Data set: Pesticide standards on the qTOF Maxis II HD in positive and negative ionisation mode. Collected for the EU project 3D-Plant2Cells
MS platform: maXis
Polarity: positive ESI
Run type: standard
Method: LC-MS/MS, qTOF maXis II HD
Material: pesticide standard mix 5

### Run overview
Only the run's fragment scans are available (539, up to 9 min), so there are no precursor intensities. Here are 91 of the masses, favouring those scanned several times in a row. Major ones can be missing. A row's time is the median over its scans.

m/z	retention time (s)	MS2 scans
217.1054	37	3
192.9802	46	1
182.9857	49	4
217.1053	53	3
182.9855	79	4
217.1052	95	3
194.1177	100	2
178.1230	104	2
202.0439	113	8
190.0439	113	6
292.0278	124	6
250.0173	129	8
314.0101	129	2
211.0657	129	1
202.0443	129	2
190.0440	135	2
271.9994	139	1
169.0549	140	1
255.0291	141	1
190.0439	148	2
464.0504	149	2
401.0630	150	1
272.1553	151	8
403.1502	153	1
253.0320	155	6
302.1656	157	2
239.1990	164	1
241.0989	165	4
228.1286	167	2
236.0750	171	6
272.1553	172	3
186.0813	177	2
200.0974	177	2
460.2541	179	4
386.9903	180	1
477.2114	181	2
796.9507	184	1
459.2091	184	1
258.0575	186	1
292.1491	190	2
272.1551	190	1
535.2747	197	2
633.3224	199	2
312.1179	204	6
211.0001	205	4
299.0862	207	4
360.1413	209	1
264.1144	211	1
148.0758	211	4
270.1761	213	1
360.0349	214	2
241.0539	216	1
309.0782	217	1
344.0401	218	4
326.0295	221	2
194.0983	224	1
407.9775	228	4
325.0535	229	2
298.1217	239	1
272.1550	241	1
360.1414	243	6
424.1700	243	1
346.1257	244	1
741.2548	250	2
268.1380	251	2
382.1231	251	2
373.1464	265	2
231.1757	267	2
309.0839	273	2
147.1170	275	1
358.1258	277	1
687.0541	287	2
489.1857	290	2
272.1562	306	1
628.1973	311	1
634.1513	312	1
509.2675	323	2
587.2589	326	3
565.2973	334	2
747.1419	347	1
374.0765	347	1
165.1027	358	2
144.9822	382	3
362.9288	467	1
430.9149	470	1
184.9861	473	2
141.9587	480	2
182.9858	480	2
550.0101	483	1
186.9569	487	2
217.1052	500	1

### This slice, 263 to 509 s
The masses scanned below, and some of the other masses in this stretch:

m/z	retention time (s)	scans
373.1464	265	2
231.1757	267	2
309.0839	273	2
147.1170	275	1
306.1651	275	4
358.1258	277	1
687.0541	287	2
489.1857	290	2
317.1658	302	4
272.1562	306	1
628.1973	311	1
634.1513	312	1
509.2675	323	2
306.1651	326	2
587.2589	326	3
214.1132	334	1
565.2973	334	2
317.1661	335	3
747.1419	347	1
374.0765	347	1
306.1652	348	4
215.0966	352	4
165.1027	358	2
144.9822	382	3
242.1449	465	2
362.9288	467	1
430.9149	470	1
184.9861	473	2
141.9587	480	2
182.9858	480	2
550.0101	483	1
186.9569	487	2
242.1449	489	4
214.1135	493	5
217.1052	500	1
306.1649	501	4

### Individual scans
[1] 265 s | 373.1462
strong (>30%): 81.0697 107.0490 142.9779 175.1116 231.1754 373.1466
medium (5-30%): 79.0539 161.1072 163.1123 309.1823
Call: Formula candidates: C19H26NaO4S+ 0.11. Low-mass fragments fit 163.1123 C11H15O+, 161.1072 C10H13N2+, 81.0697 C6H9+, 79.0539 C6H7+.

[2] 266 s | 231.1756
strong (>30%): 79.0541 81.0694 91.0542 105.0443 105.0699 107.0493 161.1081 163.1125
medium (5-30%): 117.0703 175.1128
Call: Ion formula probably C16H23O+.
Assigned peaks: m/z 79.0541 C6H7+; m/z 81.0694 C6H9+; m/z 91.0542 C7H7+; m/z 105.0699 C8H9+; m/z 107.0493 C7H7O+; m/z 117.0703 C9H9+; m/z 163.1125 C11H15O+; m/z 175.1128 C12H15O+

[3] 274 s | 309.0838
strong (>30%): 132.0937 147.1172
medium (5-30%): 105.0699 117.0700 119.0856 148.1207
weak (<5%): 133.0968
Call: Ion formula probably C15H18ClN2OS+.
Assigned peaks: m/z 105.0699 C8H9+; m/z 117.0700 C9H9+; m/z 119.0856 C9H11+; m/z 132.0937 C10H12+•; m/z 147.1172 C11H15+
Ranked candidates for C15H17ClN2OS [M+H]+: CC(C)(C)c1ccc(CSc2cn[nH]c(=O)c2Cl)cc1 (0.31); not listed (0.69)

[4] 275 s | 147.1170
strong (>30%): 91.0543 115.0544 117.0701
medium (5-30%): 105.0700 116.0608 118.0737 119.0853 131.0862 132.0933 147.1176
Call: Ion formula probably C11H15+. The call may need more than this one scan.
Assigned peaks: m/z 91.0543 C7H7+; m/z 105.0700 C8H9+; m/z 117.0701 C9H9+; m/z 119.0853 C9H11+; m/z 131.0862 C10H11+; m/z 132.0933 C10H12+•; m/z 147.1176 C11H15+ precursor

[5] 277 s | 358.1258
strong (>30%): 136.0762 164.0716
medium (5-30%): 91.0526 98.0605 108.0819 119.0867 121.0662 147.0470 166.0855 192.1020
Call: Low-mass fragments fit 136.0762 C8H10NO+, 98.0605 C5H8NO+.

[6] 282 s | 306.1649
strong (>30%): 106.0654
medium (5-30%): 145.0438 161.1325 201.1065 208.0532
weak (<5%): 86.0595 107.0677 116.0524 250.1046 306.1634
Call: [M+H]+, C16H23N3OS, CC(C)N1C(=O)N(c2ccccc2)CSC1=NC(C)(C)C, buprofezin [level 2].
Assigned peaks: m/z 86.0595 C4H8NO+; m/z 106.0654 C7H8N+; m/z 116.0524 C5H10NS+; m/z 145.0438 C5H9N2OS+; m/z 201.1065 C9H17N2OS+; m/z 306.1634 C16H24N3OS+ precursor

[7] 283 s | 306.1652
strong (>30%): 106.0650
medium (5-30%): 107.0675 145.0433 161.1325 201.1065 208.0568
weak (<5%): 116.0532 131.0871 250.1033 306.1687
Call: Level 2: buprofezin | C16H23N3OS | [M+H]+ | c1ccccc1N1CSC(=NC(C)(C)C)N(C(C)C)C1=O No standard was run, so an isomer is possible.
Assigned peaks: m/z 106.0650 C7H8N+; m/z 116.0532 C5H10NS+; m/z 145.0433 C5H9N2OS+; m/z 201.1065 C9H17N2OS+

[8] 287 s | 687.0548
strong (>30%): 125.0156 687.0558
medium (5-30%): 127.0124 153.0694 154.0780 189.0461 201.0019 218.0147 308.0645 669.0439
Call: Best formula C22H13F3N8O15 as [M+H]+; not identified further.
Assigned peaks: m/z 127.0124 C2H2F3N2O+; m/z 669.0439 C22H12F3N8O14+; m/z 687.0558 C22H14F3N8O15+ precursor

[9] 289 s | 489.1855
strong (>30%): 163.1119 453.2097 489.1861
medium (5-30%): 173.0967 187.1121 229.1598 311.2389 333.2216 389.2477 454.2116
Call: Low-mass fragments fit 163.1119 C11H15O+.

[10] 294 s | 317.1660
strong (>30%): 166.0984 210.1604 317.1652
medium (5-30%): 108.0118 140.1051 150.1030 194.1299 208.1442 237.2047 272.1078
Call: Putatively Bupirimate (C13H24N4O3S, [M+H]+): CCCCc1c(C)nc(NCC)nc1OS(=O)(=O)N(C)C. (Organonitrogen compounds).
Assigned peaks: m/z 108.0118 C2H6NO2S+; m/z 150.1030 C8H12N3+; m/z 166.0984 C8H12N3O+; m/z 194.1299 C10H16N3O+; m/z 208.1442 C11H18N3O+ (piece *Oc1nc(NCC)nc(C)c1CCCC); m/z 210.1604 C11H20N3O+ (piece *Oc1nc(NCC)nc(C)c1CCCC); m/z 272.1078 C11H18N3O3S+; m/z 317.1652 C13H25N4O3S+ precursor

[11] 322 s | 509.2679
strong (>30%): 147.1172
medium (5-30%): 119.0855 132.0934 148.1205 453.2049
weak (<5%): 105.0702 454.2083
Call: Formula candidates: C29H37N2O6+ 0.16. Mass differences fit C4H8 to 453.2049. Low-mass fragments fit 147.1172 C11H15+, 119.0855 C9H11+.

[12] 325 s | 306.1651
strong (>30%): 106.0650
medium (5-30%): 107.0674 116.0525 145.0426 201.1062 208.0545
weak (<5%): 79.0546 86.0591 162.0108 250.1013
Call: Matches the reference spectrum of buprofezin. Formula C16H23N3OS, ion [M+H]+, structure CC(C)N1C(=O)N(c2ccccc2)CSC1=NC(C)(C)C. Stereochemistry is not determined.
Assigned peaks: m/z 79.0546 C6H7+ (piece *c1ccccc1); m/z 106.0650 C7H8N+; m/z 116.0525 C5H10NS+; m/z 145.0426 C5H9N2OS+; m/z 201.1062 C9H17N2OS+; m/z 208.0545 C9H10N3OS+; m/z 250.1013 C12H16N3OS+ (piece *N=C1SCN(c2ccccc2)C(=O)N1C(C)C)

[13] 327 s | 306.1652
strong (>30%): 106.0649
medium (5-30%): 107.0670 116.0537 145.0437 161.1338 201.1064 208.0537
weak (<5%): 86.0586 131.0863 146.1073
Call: buprofezin, C16H23N3OS, [M+H]+, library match (level 2). SMILES CC(C)N1C(=O)N(c2ccccc2)CSC1=NC(C)(C)C Regioisomers cannot be ruled out by MS2.
Assigned peaks: m/z 106.0649 C7H8N+; m/z 116.0537 C5H10NS+; m/z 145.0437 C5H9N2OS+; m/z 201.1064 C9H17N2OS+; m/z 208.0537 C9H10N3OS+

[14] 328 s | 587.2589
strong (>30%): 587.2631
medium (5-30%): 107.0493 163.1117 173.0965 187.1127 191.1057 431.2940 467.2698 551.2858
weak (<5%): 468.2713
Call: Low-mass fragments fit 107.0493 C7H7O+.

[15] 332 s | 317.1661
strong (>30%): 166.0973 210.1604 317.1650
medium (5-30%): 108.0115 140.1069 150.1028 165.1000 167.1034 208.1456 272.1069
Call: Level 2: Bupirimate | C13H24N4O3S | [M+H]+ | CCCCc1c(C)nc(NCC)nc1OS(=O)(=O)N(C)C Stereochemistry is not determined.
Assigned peaks: m/z 108.0115 C2H6NO2S+; m/z 140.1069 C8H14NO+; m/z 150.1028 C8H12N3+; m/z 166.0973 C8H12N3O+; m/z 208.1456 C11H18N3O+ (piece *Oc1nc(NCC)nc(C)c1CCCC); m/z 210.1604 C11H20N3O+ (piece *Oc1nc(NCC)nc(C)c1CCCC); m/z 272.1069 C11H18N3O3S+; m/z 317.1650 C13H25N4O3S+ precursor

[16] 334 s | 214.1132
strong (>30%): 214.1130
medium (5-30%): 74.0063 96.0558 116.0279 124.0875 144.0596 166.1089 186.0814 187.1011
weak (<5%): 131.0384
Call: Neutral formula C8H15N5S ([M+H]+); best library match Simetryn, SMILES CCNc1nc(NCC)nc(SC)n1. Compound class: Organoheterocyclic compounds / Triazines.
Assigned peaks: m/z 74.0063 C2H4NS+; m/z 96.0558 C4H6N3+; m/z 116.0279 C3H6N3S+; m/z 124.0875 C6H10N3+; m/z 144.0596 C5H10N3S+; m/z 166.1089 C7H12N5+; m/z 186.0814 C6H12N5S+; m/z 187.1011 C7H15N4S+; m/z 214.1130 C8H16N5S+ precursor

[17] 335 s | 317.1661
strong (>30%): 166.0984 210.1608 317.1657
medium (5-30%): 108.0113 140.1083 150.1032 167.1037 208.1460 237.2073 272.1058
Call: C13H24N4O3S, seen as [M+H]+. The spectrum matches Bupirimate, CCCCc1c(C)nc(NCC)nc1OS(=O)(=O)N(C)C (MSI level 2).
Assigned peaks: m/z 108.0113 C2H6NO2S+; m/z 140.1083 C8H14NO+; m/z 150.1032 C8H12N3+; m/z 166.0984 C8H12N3O+; m/z 210.1608 C11H20N3O+ (piece *Oc1nc(NCC)nc(C)c1CCCC); m/z 237.2073 C13H25N4+; m/z 317.1657 C13H25N4O3S+ precursor

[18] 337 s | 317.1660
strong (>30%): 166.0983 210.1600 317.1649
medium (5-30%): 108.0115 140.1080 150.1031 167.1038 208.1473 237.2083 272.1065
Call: [M+H]+ of Bupirimate (C13H24N4O3S); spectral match. CCCCc1c(C)nc(NCC)nc1OS(=O)(=O)N(C)C No standard was run, so an isomer is possible.
Assigned peaks: m/z 108.0115 C2H6NO2S+; m/z 140.1080 C8H14NO+; m/z 150.1031 C8H12N3+; m/z 166.0983 C8H12N3O+; m/z 210.1600 C11H20N3O+ (piece *Oc1nc(NCC)nc(C)c1CCCC); m/z 237.2083 C13H25N4+; m/z 272.1065 C11H18N3O3S+; m/z 317.1649 C13H25N4O3S+ precursor

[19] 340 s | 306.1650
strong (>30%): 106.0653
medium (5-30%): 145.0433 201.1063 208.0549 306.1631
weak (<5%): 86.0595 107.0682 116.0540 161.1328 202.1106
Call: Neutral formula C16H23N3OS ([M+H]+); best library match buprofezin, SMILES CC(C)N1C(=O)N(c2ccccc2)CSC1=NC(C)(C)C.
Assigned peaks: m/z 86.0595 C4H8NO+; m/z 106.0653 C7H8N+; m/z 116.0540 C5H10NS+; m/z 145.0433 C5H9N2OS+; m/z 201.1063 C9H17N2OS+; m/z 208.0549 C9H10N3OS+; m/z 306.1631 C16H24N3OS+ precursor

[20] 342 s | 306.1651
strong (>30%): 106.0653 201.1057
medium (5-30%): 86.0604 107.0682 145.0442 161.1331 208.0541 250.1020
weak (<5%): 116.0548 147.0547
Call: buprofezin, C16H23N3OS, [M+H]+, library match (level 2). SMILES CC(C)N1C(=O)N(c2ccccc2)CSC1=NC(C)(C)C.
Assigned peaks: m/z 86.0604 C4H8NO+; m/z 106.0653 C7H8N+; m/z 145.0442 C5H9N2OS+; m/z 201.1057 C9H17N2OS+; m/z 208.0541 C9H10N3OS+; m/z 250.1020 C12H16N3OS+ (piece *N=C1SCN(c2ccccc2)C(=O)N1C(C)C)

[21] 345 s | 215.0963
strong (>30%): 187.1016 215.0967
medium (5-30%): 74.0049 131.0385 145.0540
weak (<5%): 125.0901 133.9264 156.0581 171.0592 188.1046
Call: [M+H]+ of C8H14N4OS; best candidate, uncertain: Metribuzin, CSc1nnc(C(C)(C)C)c(=O)n1N. Likely class: Thioethers.
Assigned peaks: m/z 145.0540 C4H9N4S+; m/z 171.0592 C7H11N2OS+; m/z 187.1016 C7H15N4S+; m/z 215.0967 C8H15N4OS+ precursor
Ranked candidates for C8H14N4OS [M+H]+: Metribuzin, CSc1nnc(C(C)(C)C)c(=O)n1N (0.60); not listed (0.40)

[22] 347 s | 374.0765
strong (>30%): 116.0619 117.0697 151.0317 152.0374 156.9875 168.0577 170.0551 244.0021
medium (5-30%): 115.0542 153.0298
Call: Low-mass fragments fit 153.0298 C6H5N2O3+, 117.0697 C9H9+, 115.0542 C9H7+.

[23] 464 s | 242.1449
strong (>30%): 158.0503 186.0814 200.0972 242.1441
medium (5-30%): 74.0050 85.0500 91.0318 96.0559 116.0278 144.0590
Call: [M+H]+ of C10H19N5S; best candidate, uncertain: Terbutryn, CCNc1nc(NC(C)(C)C)nc(SC)n1. Likely class: Triazines.
Assigned peaks: m/z 91.0318 C2H7N2S+; m/z 96.0559 C4H6N3+; m/z 116.0278 C3H6N3S+; m/z 144.0590 C5H10N3S+; m/z 186.0814 C6H12N5S+; m/z 200.0972 C7H14N5S+; m/z 242.1441 C10H20N5S+ precursor
Ranked candidates for C10H19N5S [M+H]+: Terbutryn, CCNc1nc(NC(C)(C)C)nc(SC)n1 (0.69); Prometryn, CSc1nc(NC(C)C)nc(NC(C)C)n1 (0.19); not listed (0.12)

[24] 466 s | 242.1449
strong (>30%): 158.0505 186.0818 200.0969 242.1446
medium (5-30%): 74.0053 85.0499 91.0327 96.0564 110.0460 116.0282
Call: [M+H]+ of C10H19N5S; best candidate, uncertain: Terbutryn, CCNc1nc(NC(C)(C)C)nc(SC)n1. Likely class: Triazines.
Assigned peaks: m/z 74.0053 C2H4NS+; m/z 91.0327 C2H7N2S+; m/z 96.0564 C4H6N3+; m/z 116.0282 C3H6N3S+; m/z 186.0818 C6H12N5S+; m/z 200.0969 C7H14N5S+; m/z 242.1446 C10H20N5S+ precursor
Ranked candidates for C10H19N5S [M+H]+: Terbutryn, CCNc1nc(NC(C)(C)C)nc(SC)n1 (0.69); Prometryn, CSc1nc(NC(C)C)nc(NC(C)C)n1 (0.19); not listed (0.12)

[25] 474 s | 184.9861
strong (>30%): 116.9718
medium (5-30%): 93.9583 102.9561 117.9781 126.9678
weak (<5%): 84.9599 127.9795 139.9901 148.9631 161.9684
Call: Likely inorganic or metal-containing ion.

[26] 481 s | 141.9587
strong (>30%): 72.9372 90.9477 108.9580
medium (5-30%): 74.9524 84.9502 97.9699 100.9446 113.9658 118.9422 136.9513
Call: Likely inorganic or metal-containing ion.

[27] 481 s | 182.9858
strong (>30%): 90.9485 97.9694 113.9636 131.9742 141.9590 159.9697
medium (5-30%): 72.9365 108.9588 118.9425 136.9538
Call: Likely inorganic or metal-containing ion.

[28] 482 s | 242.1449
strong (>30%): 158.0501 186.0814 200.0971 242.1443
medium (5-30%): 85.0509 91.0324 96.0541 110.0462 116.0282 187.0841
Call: [M+H]+ of C10H19N5S; best candidate, uncertain: Terbutryn, CCNc1nc(NC(C)(C)C)nc(SC)n1. Likely class: Triazines.
Assigned peaks: m/z 91.0324 C2H7N2S+; m/z 116.0282 C3H6N3S+; m/z 186.0814 C6H12N5S+; m/z 200.0971 C7H14N5S+; m/z 242.1443 C10H20N5S+ precursor
Ranked candidates for C10H19N5S [M+H]+: Terbutryn, CCNc1nc(NC(C)(C)C)nc(SC)n1 (0.69); Prometryn, CSc1nc(NC(C)C)nc(NC(C)C)n1 (0.19); not listed (0.12)

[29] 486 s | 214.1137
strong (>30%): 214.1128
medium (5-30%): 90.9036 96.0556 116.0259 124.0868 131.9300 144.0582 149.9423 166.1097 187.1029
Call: The ion is C8H16N5S+.

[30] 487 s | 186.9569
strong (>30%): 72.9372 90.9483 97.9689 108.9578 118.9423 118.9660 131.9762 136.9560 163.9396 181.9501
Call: Likely inorganic or metal-containing ion.

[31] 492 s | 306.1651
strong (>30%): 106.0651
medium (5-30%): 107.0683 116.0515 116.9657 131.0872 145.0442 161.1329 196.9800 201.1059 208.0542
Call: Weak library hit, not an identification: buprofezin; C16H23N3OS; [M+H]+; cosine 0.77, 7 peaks. Formula candidates: C16H24N3OS+ 0.08. Low-mass fragments fit 161.1329 C12H17+, 106.0651 C7H8N+.

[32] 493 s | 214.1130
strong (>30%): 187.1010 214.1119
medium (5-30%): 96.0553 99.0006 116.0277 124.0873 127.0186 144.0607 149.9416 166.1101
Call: [M+H]+ of C8H15N5S, probably Simetryn, CCNc1nc(NCC)nc(SC)n1. Likely class: Triazines. A better scan would help confirm this.
Assigned peaks: m/z 96.0553 C4H6N3+; m/z 99.0006 C3H3N2S+; m/z 116.0277 C3H6N3S+; m/z 124.0873 C6H10N3+; m/z 166.1101 C7H12N5+; m/z 187.1010 C7H15N4S+; m/z 214.1119 C8H16N5S+ precursor
Ranked candidates for C8H15N5S [M+H]+: Simetryn, CCNc1nc(NCC)nc(SC)n1 (0.83); not listed (0.17)

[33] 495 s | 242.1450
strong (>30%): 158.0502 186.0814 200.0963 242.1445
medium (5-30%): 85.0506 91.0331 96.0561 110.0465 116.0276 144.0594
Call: [M+H]+ of C10H19N5S; best candidate, uncertain: Terbutryn, CCNc1nc(NC(C)(C)C)nc(SC)n1. Likely class: Triazines.
Assigned peaks: m/z 91.0331 C2H7N2S+; m/z 96.0561 C4H6N3+; m/z 116.0276 C3H6N3S+; m/z 144.0594 C5H10N3S+; m/z 186.0814 C6H12N5S+; m/z 200.0963 C7H14N5S+; m/z 242.1445 C10H20N5S+ precursor
Ranked candidates for C10H19N5S [M+H]+: Terbutryn, CCNc1nc(NC(C)(C)C)nc(SC)n1 (0.69); Prometryn, CSc1nc(NC(C)C)nc(NC(C)C)n1 (0.19); not listed (0.12)

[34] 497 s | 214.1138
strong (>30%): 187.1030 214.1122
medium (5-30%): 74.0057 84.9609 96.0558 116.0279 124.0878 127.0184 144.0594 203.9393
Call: The ion is C8H16N5S+. A better scan would help confirm this.

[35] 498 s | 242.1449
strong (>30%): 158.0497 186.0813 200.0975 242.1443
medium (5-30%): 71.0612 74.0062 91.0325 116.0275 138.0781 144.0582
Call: [M+H]+ of C10H19N5S; best candidate, uncertain: Terbutryn, CCNc1nc(NC(C)(C)C)nc(SC)n1. Likely class: Triazines.
Assigned peaks: m/z 71.0612 C3H7N2+; m/z 74.0062 C2H4NS+; m/z 91.0325 C2H7N2S+; m/z 116.0275 C3H6N3S+; m/z 138.0781 C5H8N5+; m/z 186.0813 C6H12N5S+; m/z 200.0975 C7H14N5S+; m/z 242.1443 C10H20N5S+ precursor
Ranked candidates for C10H19N5S [M+H]+: Terbutryn, CCNc1nc(NC(C)(C)C)nc(SC)n1 (0.69); Prometryn, CSc1nc(NC(C)C)nc(NC(C)C)n1 (0.19); not listed (0.12)

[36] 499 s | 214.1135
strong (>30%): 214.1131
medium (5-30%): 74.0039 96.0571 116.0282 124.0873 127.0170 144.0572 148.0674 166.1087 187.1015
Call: Mass differences fit HCN to 187.1015, CH4S to 166.1087. Low-mass fragments fit 124.0873 C6H10N3+.

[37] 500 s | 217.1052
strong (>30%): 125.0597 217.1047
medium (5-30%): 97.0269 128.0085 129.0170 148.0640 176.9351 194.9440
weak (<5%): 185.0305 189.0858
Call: Low-mass fragments fit 125.0597 C7H9O2+.

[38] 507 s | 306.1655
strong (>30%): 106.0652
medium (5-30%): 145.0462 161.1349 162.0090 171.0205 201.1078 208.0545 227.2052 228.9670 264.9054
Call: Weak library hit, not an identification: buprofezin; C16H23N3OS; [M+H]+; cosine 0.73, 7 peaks. Low-mass fragments fit 106.0652 C7H8N+.

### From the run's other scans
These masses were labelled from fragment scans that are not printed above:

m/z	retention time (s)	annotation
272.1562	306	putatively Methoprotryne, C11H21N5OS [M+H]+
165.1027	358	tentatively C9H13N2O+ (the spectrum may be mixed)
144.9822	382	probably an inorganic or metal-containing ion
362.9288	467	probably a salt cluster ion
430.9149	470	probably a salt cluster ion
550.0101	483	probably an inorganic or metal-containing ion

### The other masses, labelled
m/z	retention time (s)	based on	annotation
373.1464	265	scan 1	no label
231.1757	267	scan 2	tentatively C16H23O+
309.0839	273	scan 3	tentatively C15H18ClN2OS+
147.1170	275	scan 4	tentatively C11H15+
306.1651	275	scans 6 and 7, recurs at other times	putatively buprofezin, C16H23N3OS [M+H]+ (perhaps background, or a peak's tail)
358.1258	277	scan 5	no label
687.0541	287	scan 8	probably C22H13F3N8O15 [M+H]+
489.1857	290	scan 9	no label
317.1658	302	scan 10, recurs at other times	putatively Bupirimate, C13H24N4O3S [M+H]+ (perhaps background, or a peak's tail)
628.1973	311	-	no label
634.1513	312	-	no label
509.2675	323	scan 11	no label
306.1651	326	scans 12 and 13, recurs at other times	putatively buprofezin, C16H23N3OS [M+H]+ (perhaps background, or a peak's tail)
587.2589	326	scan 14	no label
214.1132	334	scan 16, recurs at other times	putatively Simetryn, C8H15N5S [M+H]+ (perhaps background, or a peak's tail)
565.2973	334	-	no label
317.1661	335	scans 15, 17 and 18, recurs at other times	putatively Bupirimate, C13H24N4O3S [M+H]+ (perhaps background, or a peak's tail)
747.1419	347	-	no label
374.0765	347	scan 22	no label
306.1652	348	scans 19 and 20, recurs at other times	putatively buprofezin, C16H23N3OS [M+H]+ (perhaps background, or a peak's tail)
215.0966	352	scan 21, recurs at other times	tentatively Metribuzin, C8H14N4OS [M+H]+ (perhaps background, or a peak's tail)
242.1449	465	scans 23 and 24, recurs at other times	tentatively Terbutryn, C10H19N5S [M+H]+ (perhaps background, or a peak's tail)
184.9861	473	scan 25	probably an inorganic or metal-containing ion
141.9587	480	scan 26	probably an inorganic or metal-containing ion
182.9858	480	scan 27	probably an inorganic or metal-containing ion
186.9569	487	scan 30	probably an inorganic or metal-containing ion
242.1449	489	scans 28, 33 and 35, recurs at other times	tentatively Terbutryn, C10H19N5S [M+H]+ (perhaps background, or a peak's tail)
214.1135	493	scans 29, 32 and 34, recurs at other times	likely Simetryn, C8H15N5S [M+H]+ (perhaps background, or a peak's tail)
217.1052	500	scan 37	no label
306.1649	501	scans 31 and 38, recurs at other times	no label (perhaps background, or a peak's tail)